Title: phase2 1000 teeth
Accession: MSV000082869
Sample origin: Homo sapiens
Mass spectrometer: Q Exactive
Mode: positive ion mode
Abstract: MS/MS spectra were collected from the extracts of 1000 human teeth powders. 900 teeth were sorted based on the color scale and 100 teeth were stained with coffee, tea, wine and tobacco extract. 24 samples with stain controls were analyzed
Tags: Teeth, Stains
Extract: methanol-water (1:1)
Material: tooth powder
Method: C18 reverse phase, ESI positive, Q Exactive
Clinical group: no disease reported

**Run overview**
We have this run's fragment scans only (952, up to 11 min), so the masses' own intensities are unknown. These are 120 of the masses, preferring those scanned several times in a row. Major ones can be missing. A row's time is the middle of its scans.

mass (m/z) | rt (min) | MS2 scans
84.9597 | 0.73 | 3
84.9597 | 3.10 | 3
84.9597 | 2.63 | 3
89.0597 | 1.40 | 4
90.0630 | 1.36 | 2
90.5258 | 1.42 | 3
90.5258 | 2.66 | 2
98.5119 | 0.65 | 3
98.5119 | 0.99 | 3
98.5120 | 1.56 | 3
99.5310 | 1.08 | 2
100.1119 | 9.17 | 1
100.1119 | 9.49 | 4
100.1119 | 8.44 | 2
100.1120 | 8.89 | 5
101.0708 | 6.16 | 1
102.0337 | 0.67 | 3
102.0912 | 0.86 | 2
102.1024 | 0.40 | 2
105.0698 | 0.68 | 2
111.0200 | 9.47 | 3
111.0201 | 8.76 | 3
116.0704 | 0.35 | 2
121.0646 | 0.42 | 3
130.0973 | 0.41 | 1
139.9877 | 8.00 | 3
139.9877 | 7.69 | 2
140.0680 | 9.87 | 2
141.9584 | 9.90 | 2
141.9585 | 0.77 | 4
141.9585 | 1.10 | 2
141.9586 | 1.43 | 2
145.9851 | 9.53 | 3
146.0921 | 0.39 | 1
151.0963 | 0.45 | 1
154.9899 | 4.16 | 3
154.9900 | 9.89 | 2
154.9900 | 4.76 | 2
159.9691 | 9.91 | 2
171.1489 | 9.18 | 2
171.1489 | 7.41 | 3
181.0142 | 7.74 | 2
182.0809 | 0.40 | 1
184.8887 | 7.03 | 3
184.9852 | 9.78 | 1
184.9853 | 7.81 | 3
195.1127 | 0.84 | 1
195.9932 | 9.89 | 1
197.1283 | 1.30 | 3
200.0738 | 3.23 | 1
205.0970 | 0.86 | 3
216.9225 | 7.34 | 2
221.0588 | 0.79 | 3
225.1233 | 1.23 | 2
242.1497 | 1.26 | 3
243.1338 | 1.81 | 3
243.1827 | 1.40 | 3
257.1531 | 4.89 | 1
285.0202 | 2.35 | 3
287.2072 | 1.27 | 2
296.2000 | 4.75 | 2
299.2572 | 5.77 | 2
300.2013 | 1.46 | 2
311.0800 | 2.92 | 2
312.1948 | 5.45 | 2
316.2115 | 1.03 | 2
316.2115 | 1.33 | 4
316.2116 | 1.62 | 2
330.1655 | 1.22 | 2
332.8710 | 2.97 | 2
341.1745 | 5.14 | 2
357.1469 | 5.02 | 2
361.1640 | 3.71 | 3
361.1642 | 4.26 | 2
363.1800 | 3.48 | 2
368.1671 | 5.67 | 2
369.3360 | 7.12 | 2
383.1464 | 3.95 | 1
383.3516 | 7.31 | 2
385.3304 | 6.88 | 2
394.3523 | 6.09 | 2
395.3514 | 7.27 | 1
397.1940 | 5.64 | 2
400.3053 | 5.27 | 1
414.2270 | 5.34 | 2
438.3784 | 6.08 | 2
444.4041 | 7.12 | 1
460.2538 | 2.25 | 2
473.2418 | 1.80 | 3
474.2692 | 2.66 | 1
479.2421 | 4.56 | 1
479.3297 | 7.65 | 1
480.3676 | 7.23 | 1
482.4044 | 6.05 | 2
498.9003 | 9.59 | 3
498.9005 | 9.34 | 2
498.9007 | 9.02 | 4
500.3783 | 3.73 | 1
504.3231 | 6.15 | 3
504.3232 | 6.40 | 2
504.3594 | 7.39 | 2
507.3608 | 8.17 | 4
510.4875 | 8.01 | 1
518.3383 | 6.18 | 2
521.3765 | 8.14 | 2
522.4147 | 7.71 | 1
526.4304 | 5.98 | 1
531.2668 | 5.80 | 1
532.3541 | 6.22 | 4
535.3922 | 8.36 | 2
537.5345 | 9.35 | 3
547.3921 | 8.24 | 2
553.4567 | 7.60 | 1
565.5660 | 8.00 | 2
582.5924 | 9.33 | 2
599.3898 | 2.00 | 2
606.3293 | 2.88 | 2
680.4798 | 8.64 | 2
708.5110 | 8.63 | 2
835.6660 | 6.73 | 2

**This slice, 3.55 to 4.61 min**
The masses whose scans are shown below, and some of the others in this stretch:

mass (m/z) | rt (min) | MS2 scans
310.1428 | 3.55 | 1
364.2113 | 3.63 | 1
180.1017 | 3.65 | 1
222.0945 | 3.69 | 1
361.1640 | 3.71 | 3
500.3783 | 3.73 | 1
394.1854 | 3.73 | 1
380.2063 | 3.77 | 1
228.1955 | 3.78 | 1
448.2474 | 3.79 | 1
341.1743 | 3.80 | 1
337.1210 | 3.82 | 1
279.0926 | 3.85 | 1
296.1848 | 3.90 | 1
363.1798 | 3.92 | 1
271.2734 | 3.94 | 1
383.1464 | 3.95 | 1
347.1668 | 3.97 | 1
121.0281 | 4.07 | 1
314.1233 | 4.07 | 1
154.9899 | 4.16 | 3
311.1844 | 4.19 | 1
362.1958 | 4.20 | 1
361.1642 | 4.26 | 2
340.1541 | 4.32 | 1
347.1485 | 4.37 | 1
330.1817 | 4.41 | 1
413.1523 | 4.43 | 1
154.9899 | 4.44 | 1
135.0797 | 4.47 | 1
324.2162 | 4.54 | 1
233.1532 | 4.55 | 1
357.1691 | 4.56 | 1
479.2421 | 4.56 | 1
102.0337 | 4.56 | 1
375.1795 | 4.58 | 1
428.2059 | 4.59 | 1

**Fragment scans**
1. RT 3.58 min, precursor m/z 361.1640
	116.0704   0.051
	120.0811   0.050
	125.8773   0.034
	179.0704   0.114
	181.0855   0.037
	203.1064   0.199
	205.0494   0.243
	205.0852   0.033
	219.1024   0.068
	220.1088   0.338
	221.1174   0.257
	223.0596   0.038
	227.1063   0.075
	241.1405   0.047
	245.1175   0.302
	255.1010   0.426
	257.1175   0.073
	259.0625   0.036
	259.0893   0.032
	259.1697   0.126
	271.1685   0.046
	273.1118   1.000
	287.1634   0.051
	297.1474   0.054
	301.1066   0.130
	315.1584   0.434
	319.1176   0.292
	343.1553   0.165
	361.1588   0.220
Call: Likely formula C20H24O6 ([M+H]+, ion C20H25O6+). (p = 0.92)

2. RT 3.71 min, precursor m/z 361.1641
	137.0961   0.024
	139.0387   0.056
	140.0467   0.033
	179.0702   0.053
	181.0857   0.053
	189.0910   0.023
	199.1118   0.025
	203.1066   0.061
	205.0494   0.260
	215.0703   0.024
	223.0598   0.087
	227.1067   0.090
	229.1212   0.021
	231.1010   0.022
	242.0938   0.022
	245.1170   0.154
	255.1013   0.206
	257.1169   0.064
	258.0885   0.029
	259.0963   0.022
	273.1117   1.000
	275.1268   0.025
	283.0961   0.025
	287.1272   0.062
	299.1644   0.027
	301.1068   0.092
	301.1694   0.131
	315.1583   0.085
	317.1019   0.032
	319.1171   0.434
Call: Ion formula C20H25O6+; adduct and structure open. (p = 1.00)

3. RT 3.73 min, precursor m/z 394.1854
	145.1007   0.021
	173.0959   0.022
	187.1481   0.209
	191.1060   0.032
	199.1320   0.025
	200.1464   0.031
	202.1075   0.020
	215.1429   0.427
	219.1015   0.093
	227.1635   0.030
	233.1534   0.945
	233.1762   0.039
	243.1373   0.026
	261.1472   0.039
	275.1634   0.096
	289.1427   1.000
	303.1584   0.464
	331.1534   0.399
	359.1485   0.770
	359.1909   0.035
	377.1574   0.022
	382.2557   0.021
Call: Likely formula C20H24O7 ([M+NH4]+, ion C20H28NO7+). (p = 0.72)

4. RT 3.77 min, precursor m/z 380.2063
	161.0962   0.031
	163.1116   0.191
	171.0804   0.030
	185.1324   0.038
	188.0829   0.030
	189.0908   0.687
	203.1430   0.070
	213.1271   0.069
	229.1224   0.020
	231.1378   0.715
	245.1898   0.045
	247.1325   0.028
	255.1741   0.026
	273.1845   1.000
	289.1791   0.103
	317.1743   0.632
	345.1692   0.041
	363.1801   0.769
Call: Likely formula C20H26O6 ([M+NH4]+, ion C20H30NO6+). (p = 0.99)

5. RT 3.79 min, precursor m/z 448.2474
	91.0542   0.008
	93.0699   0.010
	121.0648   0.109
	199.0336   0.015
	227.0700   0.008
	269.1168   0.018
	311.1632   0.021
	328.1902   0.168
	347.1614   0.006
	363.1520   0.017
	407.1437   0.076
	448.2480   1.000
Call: Ion formula probably C28H34NO4+. (p = 0.74)

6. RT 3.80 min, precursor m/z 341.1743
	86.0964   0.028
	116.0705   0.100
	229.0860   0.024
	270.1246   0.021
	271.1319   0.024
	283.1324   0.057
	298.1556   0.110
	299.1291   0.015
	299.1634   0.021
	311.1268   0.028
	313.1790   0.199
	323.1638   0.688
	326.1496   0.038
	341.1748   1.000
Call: Ion formula C21H25O4+; adduct and structure open. (p = 1.00)

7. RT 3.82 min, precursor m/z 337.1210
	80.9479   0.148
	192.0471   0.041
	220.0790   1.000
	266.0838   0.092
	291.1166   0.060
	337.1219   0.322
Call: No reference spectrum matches. Ranked ion formulas (unconfirmed): C16H21N2O4S+, score 0.86; C10H22N2NaO9+, score 0.08. If right, neutral C16H20N2O4S, [M+H]+.

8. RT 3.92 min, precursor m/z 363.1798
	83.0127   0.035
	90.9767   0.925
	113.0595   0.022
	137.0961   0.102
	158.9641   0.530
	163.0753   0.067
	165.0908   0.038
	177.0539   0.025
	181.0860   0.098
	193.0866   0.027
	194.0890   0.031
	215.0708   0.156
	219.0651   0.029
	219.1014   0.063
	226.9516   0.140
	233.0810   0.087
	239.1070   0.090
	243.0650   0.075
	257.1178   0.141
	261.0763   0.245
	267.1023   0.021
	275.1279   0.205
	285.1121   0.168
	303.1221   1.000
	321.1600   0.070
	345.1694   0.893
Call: Likely formula C20H26O6 ([M+H]+, ion C20H27O6+). (p = 0.76).
Candidates for C20H26O6 [M+H]+, with the chance of each:
Propyl isome, CCCOC(=O)C1c2cc3c(cc2CC(C)C1C(=O)OCCC)OCO3: 0.31
CC(CO)c1c(O)c(O)c2c(c1O)C(=O)C(=O)C1C(C)(C)CCCC21C: 0.08
something else: 0.61

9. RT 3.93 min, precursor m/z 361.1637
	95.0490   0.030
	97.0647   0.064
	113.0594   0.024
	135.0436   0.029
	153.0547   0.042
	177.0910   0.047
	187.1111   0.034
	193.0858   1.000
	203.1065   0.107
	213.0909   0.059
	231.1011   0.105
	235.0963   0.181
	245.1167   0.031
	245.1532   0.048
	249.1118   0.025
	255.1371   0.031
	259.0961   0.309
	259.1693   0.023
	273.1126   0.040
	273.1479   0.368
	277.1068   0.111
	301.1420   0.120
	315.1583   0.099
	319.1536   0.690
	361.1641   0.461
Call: Ion formula C20H25O6+; adduct and structure open. (p = 0.99)

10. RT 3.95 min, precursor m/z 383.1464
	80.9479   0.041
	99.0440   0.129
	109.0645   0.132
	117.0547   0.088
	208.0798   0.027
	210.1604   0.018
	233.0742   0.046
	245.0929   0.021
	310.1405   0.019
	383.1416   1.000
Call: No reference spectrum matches. No formula scored well. By mass alone: 117.0547 C5H9O3+, 109.0645 C7H9O+, 99.0440 C5H7O2+.

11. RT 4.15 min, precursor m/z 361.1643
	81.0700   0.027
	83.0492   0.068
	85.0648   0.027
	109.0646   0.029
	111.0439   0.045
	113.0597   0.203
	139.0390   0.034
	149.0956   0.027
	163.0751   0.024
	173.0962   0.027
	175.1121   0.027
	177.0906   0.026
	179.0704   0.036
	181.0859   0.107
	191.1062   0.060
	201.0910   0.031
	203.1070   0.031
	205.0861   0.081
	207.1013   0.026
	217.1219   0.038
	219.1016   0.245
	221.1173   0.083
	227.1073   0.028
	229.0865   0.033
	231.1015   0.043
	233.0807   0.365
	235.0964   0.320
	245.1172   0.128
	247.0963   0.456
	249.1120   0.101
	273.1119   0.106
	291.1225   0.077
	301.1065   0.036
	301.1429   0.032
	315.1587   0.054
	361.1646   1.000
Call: Ion formula C20H25O6+; adduct and structure open. (p = 1.00)

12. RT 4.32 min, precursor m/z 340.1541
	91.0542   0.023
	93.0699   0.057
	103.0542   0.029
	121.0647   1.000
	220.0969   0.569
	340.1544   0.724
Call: Ion formula C20H22NO4+; adduct and structure open. (p = 0.99)

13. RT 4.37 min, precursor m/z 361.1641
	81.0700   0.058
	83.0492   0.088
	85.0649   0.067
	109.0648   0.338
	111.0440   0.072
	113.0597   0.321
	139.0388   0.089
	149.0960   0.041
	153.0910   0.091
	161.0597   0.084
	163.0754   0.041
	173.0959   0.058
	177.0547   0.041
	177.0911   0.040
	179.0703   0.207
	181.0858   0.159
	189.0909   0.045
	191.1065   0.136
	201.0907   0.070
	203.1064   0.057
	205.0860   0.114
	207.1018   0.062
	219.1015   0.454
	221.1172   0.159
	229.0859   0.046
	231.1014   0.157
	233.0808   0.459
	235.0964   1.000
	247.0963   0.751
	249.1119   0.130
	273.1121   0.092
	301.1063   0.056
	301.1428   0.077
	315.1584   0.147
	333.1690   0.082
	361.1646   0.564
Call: Ion formula C20H25O6+; adduct and structure open. (p = 1.00)

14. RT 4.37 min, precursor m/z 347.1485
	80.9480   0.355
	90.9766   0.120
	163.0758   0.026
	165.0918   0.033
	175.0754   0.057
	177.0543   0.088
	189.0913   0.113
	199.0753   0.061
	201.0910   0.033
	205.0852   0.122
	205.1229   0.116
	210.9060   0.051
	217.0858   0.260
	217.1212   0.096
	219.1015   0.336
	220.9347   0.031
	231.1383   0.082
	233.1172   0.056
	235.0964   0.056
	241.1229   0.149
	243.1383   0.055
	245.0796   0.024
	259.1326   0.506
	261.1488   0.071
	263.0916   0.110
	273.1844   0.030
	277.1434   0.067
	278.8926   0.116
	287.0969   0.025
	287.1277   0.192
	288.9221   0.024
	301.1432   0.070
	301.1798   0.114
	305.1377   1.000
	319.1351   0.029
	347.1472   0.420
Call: Likely formula C19H22O6 ([M+H]+, ion C19H23O6+). (p = 0.91)

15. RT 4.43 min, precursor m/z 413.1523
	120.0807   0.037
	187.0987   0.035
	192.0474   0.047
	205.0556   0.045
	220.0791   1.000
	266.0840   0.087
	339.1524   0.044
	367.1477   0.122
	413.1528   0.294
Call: Likely formula C22H24N2O4S ([M+H]+, ion C22H25N2O4S+). (p = 0.96)

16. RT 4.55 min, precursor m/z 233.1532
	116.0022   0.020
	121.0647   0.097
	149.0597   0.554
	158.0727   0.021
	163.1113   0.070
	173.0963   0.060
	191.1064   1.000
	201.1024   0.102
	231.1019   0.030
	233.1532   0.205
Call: Ion formula C15H21O2+; adduct and structure open. (p = 1.00)

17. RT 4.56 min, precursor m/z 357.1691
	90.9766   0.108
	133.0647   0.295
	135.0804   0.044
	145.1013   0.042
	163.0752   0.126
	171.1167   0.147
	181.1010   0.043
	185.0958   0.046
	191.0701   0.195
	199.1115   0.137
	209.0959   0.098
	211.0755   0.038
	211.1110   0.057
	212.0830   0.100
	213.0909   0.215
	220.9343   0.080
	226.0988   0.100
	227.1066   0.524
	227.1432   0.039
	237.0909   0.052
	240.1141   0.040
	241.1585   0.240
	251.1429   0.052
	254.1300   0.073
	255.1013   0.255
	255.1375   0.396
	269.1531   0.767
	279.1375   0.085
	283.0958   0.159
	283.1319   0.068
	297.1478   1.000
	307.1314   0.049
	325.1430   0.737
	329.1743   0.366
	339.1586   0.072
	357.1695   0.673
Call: Ion formula C21H25O5+; adduct and structure open. (p = 1.00)

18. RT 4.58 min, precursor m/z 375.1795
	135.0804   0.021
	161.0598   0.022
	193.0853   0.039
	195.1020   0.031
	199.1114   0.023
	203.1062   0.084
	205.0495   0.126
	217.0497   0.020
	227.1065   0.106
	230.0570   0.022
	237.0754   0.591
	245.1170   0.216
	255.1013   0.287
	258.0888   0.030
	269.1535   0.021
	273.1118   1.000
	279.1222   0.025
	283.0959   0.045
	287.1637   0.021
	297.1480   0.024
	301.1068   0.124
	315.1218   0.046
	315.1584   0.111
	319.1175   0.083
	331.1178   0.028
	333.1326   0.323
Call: Likely formula C21H26O6 ([M+H]+, ion C21H27O6+). (p = 0.93)

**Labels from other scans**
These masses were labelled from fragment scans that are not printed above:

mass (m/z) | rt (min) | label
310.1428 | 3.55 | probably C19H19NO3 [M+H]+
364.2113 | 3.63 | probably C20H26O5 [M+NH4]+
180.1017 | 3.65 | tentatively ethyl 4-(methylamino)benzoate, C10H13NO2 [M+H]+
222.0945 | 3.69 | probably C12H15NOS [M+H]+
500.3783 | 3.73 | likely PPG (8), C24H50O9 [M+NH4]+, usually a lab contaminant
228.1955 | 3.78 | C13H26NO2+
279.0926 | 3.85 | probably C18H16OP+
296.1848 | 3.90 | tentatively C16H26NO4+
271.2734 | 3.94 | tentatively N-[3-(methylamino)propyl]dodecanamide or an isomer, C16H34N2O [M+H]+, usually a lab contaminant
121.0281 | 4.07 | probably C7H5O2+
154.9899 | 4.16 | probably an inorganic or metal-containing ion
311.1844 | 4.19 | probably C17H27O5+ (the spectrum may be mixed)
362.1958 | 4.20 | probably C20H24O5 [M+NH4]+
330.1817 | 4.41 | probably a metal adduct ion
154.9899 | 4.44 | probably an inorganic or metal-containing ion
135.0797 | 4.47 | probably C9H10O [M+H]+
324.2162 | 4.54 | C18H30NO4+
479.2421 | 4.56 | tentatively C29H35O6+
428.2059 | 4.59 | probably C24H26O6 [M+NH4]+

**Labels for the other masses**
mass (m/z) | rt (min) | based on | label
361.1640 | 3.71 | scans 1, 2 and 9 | probably C20H24O6 [M+H]+
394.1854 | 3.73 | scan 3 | probably C20H24O7 [M+NH4]+
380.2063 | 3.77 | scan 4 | probably C20H26O6 [M+NH4]+
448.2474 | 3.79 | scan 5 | tentatively C28H34NO4+
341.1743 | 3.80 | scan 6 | C21H25O4+
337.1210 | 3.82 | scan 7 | unassigned
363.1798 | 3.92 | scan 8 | probably C20H26O6 [M+H]+
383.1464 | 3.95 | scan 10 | unassigned
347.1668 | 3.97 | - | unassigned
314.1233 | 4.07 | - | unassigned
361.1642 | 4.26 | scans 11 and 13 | C20H25O6+
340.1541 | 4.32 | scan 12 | C20H22NO4+
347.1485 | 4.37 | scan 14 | probably C19H22O6 [M+H]+
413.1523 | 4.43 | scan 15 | probably C22H24N2O4S [M+H]+
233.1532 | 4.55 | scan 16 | C15H21O2+
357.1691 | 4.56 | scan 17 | C21H25O5+
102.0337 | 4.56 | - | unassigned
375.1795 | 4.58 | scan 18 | probably C21H26O6 [M+H]+